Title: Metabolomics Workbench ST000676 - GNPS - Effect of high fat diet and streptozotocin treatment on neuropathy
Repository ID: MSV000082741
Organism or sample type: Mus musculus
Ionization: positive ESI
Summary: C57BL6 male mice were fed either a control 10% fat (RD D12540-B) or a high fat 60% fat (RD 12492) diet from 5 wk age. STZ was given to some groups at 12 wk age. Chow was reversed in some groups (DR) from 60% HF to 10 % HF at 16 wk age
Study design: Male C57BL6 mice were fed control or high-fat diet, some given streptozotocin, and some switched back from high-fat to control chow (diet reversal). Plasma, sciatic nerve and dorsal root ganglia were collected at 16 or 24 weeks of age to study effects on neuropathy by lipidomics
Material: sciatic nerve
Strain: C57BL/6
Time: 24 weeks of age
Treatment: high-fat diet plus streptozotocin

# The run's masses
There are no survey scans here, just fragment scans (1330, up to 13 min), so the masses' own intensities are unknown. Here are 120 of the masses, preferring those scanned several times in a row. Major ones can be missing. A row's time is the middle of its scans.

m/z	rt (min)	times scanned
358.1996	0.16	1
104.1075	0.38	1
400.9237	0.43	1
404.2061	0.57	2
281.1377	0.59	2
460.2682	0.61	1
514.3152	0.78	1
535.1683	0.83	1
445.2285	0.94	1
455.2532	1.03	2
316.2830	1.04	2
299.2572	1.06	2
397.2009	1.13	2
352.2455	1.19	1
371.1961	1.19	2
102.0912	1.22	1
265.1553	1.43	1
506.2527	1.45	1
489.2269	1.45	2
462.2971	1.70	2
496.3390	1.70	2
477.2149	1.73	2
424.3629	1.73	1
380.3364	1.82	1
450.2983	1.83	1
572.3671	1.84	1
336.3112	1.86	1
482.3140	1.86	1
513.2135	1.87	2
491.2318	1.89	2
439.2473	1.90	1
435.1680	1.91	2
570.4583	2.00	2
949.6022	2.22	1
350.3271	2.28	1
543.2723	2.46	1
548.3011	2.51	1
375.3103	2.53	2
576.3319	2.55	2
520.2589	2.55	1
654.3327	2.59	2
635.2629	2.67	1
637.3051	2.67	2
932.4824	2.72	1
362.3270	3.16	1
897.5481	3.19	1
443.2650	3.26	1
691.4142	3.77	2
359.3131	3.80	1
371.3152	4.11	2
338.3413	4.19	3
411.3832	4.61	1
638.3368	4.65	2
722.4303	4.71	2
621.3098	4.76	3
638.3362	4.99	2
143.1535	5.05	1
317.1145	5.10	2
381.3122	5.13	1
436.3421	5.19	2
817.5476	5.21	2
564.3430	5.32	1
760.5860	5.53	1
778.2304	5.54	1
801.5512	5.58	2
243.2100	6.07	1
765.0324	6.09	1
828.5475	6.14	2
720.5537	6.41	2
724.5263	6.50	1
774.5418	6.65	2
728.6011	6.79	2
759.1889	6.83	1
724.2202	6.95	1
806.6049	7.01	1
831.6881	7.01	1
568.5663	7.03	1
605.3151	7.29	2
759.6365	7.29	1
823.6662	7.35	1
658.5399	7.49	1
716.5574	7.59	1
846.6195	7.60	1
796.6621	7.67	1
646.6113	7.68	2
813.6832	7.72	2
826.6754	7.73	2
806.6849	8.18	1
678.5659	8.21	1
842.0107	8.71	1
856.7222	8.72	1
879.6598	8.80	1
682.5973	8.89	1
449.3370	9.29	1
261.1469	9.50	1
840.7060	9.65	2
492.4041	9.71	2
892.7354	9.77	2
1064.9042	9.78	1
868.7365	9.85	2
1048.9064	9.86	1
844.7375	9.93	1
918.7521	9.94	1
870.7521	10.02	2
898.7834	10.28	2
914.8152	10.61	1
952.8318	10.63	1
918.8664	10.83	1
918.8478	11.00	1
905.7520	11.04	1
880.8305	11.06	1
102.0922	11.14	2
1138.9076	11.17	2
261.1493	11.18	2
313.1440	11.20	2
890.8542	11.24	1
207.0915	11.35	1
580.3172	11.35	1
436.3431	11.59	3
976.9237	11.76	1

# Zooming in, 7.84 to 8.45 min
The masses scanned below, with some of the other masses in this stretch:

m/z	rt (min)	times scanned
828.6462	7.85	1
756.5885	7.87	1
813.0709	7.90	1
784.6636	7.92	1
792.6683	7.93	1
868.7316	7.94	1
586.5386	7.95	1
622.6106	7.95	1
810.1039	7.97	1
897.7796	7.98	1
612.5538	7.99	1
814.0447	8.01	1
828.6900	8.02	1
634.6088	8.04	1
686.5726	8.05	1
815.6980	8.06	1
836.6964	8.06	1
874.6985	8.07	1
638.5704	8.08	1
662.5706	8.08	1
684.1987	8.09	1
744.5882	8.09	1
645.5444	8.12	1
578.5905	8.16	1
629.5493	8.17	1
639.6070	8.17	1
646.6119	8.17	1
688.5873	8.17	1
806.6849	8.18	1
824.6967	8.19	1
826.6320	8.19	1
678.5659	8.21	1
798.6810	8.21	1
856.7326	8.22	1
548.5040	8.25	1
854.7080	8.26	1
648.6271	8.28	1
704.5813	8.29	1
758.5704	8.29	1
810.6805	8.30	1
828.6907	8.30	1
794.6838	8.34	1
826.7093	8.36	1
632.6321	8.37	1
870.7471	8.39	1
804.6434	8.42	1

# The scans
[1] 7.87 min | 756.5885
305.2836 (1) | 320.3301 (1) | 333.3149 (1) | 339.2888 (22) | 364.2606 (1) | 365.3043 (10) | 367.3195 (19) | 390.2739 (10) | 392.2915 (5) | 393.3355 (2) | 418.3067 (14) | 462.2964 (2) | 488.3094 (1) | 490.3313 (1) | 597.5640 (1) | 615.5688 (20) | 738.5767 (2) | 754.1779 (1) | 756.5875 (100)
Ion C43H83NO7P+, likely [M+H]+ of C43H82NO7P; structure open. Confidence 0.99. Likely class: Glycerophospholipids.
Annotated peaks:
  m/z 339.2888 C21H39O3+
  m/z 364.2606 C18H39NO4P+
  m/z 365.3043 C23H41O3+
  m/z 367.3195 C23H43O3+
  m/z 390.2739 C24H38O4+•
  m/z 392.2915 C20H43NO4P+
  m/z 393.3355 C25H45O3+
  m/z 418.3067 C22H45NO4P+
  m/z 462.2964 C23H45NO6P+
  m/z 490.3313 C25H49NO6P+
  m/z 615.5688 C41H75O3+
  m/z 738.5767 C43H81NO6P+ loss of H2O
  m/z 756.5875 C43H83NO7P+ (precursor)

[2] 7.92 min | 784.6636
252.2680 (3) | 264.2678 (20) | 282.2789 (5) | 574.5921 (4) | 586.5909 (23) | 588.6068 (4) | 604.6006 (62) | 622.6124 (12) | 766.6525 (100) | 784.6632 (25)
Ion C46H90NO8+, likely [M+H]+ of C46H89NO8; structure open. Confidence 1.00. Likely class: Sphingolipids.
Annotated peaks:
  m/z 264.2678 C18H34N+
  m/z 282.2789 C18H36NO+
  m/z 574.5921 C39H76NO+
  m/z 586.5909 C40H76NO+
  m/z 588.6068 C40H78NO+
  m/z 604.6006 C40H78NO2+
  m/z 622.6124 C40H80NO3+
  m/z 766.6525 C46H88NO7+ loss of H2O
  m/z 784.6632 C46H90NO8+ (precursor)

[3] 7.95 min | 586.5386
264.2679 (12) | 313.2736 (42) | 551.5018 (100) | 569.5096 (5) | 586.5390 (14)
Lipid: DG 16:0_16:0 (C35H68O5, [M+NH4]+). The spectrum gives chain length, not branching or attachment site.
Annotated peaks:
  m/z 264.2679 C18H34N+
  m/z 313.2736 C19H37O3+
  m/z 551.5018 C35H67O4+ loss of H2O + NH3
  m/z 586.5390 C35H72NO5+ (precursor)

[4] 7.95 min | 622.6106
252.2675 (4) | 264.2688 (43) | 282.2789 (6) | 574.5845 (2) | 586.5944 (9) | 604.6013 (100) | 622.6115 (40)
Fragments are those of a ceramide. Mass fits Cer 18:1;O2/22:0, C40H79NO3, as [M+H]+.
Annotated peaks:
  m/z 252.2675 C17H34N+
  m/z 264.2688 C18H34N+
  m/z 282.2789 C18H36NO+
  m/z 586.5944 C40H76NO+ loss of 2 H2O
  m/z 604.6013 C40H78NO2+ loss of H2O
  m/z 622.6115 C40H80NO3+ (precursor)

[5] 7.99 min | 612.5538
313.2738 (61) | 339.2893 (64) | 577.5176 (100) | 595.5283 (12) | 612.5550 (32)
Fragments are those of a diacylglycerol. Mass fits DG 16:0_18:1, C37H70O5, as [M+NH4]+. Chain lengths come from the fragments; sn-positions and double-bond positions are open.
Annotated peaks:
  m/z 313.2738 C19H37O3+
  m/z 339.2893 C21H39O3+
  m/z 577.5176 C37H69O4+ loss of H2O + NH3
  m/z 595.5283 C37H71O5+ loss of NH3
  m/z 612.5550 C37H74NO5+ (precursor)

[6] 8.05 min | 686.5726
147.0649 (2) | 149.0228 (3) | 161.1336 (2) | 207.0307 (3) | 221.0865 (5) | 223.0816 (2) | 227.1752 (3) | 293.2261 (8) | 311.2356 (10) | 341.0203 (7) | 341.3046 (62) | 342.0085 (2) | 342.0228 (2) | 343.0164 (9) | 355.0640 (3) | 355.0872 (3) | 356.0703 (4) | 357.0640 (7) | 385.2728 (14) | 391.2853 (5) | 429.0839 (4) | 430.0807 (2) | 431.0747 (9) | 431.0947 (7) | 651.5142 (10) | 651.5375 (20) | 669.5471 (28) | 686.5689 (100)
diacylglycerol; DG 18:0_22:6; C43H72O5; [M+NH4]+.
Annotated peaks:
  m/z 149.0228 C8H5O3+
  m/z 293.2261 C22H29+
  m/z 311.2356 C22H31O+
  m/z 341.3046 C21H41O3+
  m/z 385.2728 C25H37O3+
  m/z 391.2853 C24H39O4+
  m/z 651.5375 C43H71O4+ loss of H2O + NH3
  m/z 669.5471 C43H73O5+ loss of NH3
  m/z 686.5689 C43H76NO5+ (precursor)

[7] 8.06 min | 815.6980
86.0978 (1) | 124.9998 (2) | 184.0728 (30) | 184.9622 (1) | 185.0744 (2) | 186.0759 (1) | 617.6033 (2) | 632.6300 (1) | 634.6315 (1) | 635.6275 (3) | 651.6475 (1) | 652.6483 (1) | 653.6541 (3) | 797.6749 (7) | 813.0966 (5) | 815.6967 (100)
sphingomyelin; SM 42:1;O2; C47H95N2O6P; [M+H]+. Sum composition; the individual chains are not resolved.
Annotated peaks:
  m/z 124.9998 C2H6O4P+
  m/z 184.0728 C5H15NO4P+
  m/z 617.6033 C45H77+
  m/z 653.6541 C41H85N2O3+
  m/z 815.6967 C47H96N2O6P+ (precursor)

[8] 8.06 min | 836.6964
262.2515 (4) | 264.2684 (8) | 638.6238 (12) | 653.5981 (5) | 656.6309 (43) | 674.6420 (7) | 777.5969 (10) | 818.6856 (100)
Ion C50H94NO8+, likely [M+H]+ of C50H93NO8; structure open. Confidence 0.98. Likely class: Sphingolipids.
Annotated peaks:
  m/z 262.2515 C18H32N+
  m/z 264.2684 C18H34N+
  m/z 638.6238 C44H80NO+
  m/z 674.6420 C44H84NO3+
  m/z 818.6856 C50H92NO7+ loss of H2O

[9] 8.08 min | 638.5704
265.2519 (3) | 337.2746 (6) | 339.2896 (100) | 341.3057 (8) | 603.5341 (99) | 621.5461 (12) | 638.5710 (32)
DG 18:1_18:1, C39H72O5, [M+NH4]+; diacylglycerol by its class-specific fragments. Double-bond positions are not determined.
Annotated peaks:
  m/z 337.2746 C21H37O3+
  m/z 339.2896 C21H39O3+
  m/z 341.3057 C21H41O3+
  m/z 603.5341 C39H71O4+ loss of H2O + NH3
  m/z 621.5461 C39H73O5+ loss of NH3
  m/z 638.5710 C39H76NO5+ (precursor)

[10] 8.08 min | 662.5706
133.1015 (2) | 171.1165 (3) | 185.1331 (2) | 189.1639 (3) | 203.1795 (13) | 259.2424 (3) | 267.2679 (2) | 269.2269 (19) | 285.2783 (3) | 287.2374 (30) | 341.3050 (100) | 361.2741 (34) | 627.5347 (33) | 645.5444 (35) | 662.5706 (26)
diacylglycerol; DG 18:0_20:4; C41H72O5; [M+NH4]+.
Annotated peaks:
  m/z 203.1795 C15H23+
  m/z 269.2269 C20H29+
  m/z 287.2374 C20H31O+
  m/z 341.3050 C21H41O3+
  m/z 361.2741 C23H37O3+
  m/z 627.5347 C41H71O4+ loss of H2O + NH3
  m/z 645.5444 C41H73O5+ loss of NH3
  m/z 662.5706 C41H76NO5+ (precursor)

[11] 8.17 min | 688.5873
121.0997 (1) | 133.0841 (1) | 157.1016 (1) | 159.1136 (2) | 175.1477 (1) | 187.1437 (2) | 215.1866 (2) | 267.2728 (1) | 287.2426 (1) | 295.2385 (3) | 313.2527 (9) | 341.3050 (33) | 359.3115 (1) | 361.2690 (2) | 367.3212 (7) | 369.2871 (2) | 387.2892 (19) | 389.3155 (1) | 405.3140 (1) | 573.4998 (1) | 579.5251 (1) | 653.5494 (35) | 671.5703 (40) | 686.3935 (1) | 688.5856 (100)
DG 18:0_22:5, C43H74O5, [M+NH4]+; diacylglycerol by its class-specific fragments.
Annotated peaks:
  m/z 313.2527 C22H33O+
  m/z 341.3050 C21H41O3+
  m/z 367.3212 C23H43O3+
  m/z 387.2892 C25H39O3+
  m/z 653.5494 C43H73O4+ loss of H2O + NH3
  m/z 688.5856 C43H78NO5+ (precursor)

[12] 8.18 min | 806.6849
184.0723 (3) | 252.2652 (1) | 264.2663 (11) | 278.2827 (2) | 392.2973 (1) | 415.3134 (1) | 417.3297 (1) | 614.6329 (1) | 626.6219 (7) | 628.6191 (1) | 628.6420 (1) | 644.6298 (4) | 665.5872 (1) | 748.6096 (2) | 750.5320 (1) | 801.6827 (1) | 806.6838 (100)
The ion is C49H92NO7+. Another ion of the same compound would help confirm this. Confidence 0.93.
Annotated peaks:
  m/z 278.2827 C19H36N+
  m/z 626.6219 C43H80NO+
  m/z 644.6298 C43H82NO2+
  m/z 748.6096 C45H82NO7+ loss of C4H10
  m/z 806.6838 C49H92NO7+ (precursor)

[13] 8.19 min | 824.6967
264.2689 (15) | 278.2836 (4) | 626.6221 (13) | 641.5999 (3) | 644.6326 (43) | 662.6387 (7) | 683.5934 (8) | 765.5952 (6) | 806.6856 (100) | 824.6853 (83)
Lipid HexCer 43:2;O2 (C49H93NO8, [M+H]+); chains and positions are not fixed. Confidence 0.99.
Annotated peaks:
  m/z 264.2689 C18H34N+
  m/z 626.6221 C43H80NO+
  m/z 644.6326 C43H82NO2+
  m/z 806.6856 C49H92NO7+ loss of H2O

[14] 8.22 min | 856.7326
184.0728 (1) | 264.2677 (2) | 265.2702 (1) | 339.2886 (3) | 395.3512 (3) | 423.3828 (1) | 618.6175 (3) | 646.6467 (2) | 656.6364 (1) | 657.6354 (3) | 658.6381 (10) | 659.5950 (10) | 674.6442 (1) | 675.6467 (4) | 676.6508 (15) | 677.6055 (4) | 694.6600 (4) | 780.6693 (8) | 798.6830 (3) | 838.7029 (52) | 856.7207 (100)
Best ion formula, uncertain: C54H98NO6+. This scan alone may not settle the call. Confidence 0.70.
Annotated peaks:
  m/z 264.2677 C18H34N+
  m/z 339.2886 C21H39O3+
  m/z 395.3512 C25H47O3+
  m/z 618.6175 C41H80NO2+
  m/z 657.6354 C41H85O5+
  m/z 658.6381 C48H82+•
  m/z 659.5950 C43H79O4+
  m/z 675.6467 C48H83O+
  m/z 676.6508 C48H84O+•
  m/z 677.6055 C43H81O5+
  m/z 838.7029 C54H94O6+•

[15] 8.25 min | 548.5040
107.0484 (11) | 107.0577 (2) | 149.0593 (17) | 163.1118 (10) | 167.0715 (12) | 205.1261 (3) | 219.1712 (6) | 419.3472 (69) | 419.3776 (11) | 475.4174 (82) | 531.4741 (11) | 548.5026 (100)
The ion is C35H66NO3+. This scan alone may not settle the call.

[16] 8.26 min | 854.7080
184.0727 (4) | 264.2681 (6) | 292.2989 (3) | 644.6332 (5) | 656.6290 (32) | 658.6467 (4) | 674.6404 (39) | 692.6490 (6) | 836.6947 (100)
Tentatively the lipid HexCer 44:2;O3 (C50H95NO9, [M+H]+). Confidence 0.51.
Annotated peaks:
  m/z 264.2681 C18H34N+
  m/z 644.6332 C43H82NO2+
  m/z 674.6404 C44H84NO3+
  m/z 836.6947 C50H94NO8+ loss of H2O

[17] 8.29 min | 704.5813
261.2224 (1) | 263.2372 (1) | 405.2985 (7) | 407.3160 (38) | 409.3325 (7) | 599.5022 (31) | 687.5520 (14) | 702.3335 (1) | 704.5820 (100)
Ion C43H78NO6+, likely [M+NH4]+ of C43H74O6; structure open. Confidence 0.98.
Annotated peaks:
  m/z 405.2985 C25H41O4+
  m/z 407.3160 C25H43O4+
  m/z 409.3325 C25H45O4+
  m/z 599.5022 C39H67O4+
  m/z 687.5520 C43H75O6+ loss of NH3
  m/z 704.5820 C43H78NO6+ (precursor)

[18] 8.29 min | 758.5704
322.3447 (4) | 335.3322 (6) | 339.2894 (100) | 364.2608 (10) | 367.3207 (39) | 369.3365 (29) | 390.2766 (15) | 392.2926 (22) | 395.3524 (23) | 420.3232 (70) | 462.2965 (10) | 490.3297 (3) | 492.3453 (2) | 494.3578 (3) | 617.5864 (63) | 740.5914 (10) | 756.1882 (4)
Best ion formula, uncertain: C42H81NO8P+.
Annotated peaks:
  m/z 322.3447 C22H44N+
  m/z 335.3322 C23H43O+
  m/z 339.2894 C21H39O3+
  m/z 364.2608 C18H39NO4P+
  m/z 367.3207 C23H43O3+
  m/z 369.3365 C23H45O3+
  m/z 395.3524 C25H47O3+
  m/z 420.3232 C22H47NO4P+
  m/z 462.2965 C23H45NO6P+
  m/z 617.5864 C41H77O3+

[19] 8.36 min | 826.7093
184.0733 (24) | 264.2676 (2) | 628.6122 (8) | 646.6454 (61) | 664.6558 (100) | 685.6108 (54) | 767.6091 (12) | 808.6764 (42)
Likely the lipid HexCer 43:1;O2 (C49H95NO8, [M+H]+). Confidence 0.85.
Annotated peaks:
  m/z 646.6454 C43H84NO2+
  m/z 664.6558 C43H86NO3+
  m/z 808.6764 C49H92O8+•

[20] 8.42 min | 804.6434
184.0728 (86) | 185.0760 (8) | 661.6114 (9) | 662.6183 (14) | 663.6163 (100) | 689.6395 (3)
Formula only (level 4): ion C45H91NO8P+; adduct uncertain.
Annotated peaks:
  m/z 184.0728 C5H15NO4P+
  m/z 661.6114 C43H81O4+
  m/z 662.6183 C39H85NO4P+

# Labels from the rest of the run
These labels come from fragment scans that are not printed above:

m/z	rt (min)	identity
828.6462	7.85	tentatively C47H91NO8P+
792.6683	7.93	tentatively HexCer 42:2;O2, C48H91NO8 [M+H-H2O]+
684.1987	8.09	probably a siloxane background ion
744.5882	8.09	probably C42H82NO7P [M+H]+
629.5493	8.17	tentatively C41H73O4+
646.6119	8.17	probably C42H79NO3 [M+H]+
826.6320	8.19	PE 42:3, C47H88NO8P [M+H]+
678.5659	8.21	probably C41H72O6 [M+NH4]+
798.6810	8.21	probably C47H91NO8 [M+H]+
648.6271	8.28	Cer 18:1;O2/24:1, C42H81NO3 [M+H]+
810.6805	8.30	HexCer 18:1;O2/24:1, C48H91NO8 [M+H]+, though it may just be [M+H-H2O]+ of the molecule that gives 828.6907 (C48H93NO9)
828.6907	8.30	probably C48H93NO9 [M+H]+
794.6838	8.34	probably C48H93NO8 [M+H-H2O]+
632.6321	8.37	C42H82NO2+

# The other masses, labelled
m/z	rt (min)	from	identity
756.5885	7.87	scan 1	probably C43H82NO7P [M+H]+
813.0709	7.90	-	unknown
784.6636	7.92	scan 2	probably C46H89NO8 [M+H]+
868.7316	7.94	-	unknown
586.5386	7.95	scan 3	DG 16:0_16:0, C35H68O5 [M+NH4]+
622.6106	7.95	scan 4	Cer 18:1;O2/22:0, C40H79NO3 [M+H]+
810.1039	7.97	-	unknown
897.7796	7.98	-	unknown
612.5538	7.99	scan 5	DG 16:0_18:1, C37H70O5 [M+NH4]+
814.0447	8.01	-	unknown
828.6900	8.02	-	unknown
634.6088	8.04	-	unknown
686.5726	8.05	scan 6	DG 18:0_22:6, C43H72O5 [M+NH4]+
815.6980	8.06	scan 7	SM 42:1;O2, C47H95N2O6P [M+H]+
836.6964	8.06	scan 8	probably C50H93NO8 [M+H]+
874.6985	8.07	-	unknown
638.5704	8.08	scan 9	DG 18:1_18:1, C39H72O5 [M+NH4]+
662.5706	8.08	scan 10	DG 18:0_20:4, C41H72O5 [M+NH4]+
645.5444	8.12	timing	probably [M+H]+ of the molecule that gives 662.5706 (DG 18:0_20:4)
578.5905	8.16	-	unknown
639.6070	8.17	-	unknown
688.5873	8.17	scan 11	DG 18:0_22:5, C43H74O5 [M+NH4]+
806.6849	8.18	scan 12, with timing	probably [M+H-H2O]+ of the molecule that gives 824.6967 (HexCer 43:2;O2)
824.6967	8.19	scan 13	HexCer 43:2;O2, C49H93NO8 [M+H]+
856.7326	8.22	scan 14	tentatively C54H98NO6+
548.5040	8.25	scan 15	probably C35H66NO3+
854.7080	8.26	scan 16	tentatively HexCer 44:2;O3, C50H95NO9 [M+H]+
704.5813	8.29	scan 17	probably C43H74O6 [M+NH4]+
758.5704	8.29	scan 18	tentatively C42H81NO8P+
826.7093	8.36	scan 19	likely HexCer 43:1;O2, C49H95NO8 [M+H]+
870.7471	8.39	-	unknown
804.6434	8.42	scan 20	C45H91NO8P+

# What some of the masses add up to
- At 8.08 min, 2 masses probably come from one molecule, DG 18:0_20:4 (C41H72O5): 662.5706 [M+NH4]+ and 645.5444 [M+H]+.
- At 8.19 min, 2 masses probably come from one molecule, HexCer 43:2;O2 (C49H93NO8): 824.6967 [M+H]+ and 806.6849 [M+H-H2O]+.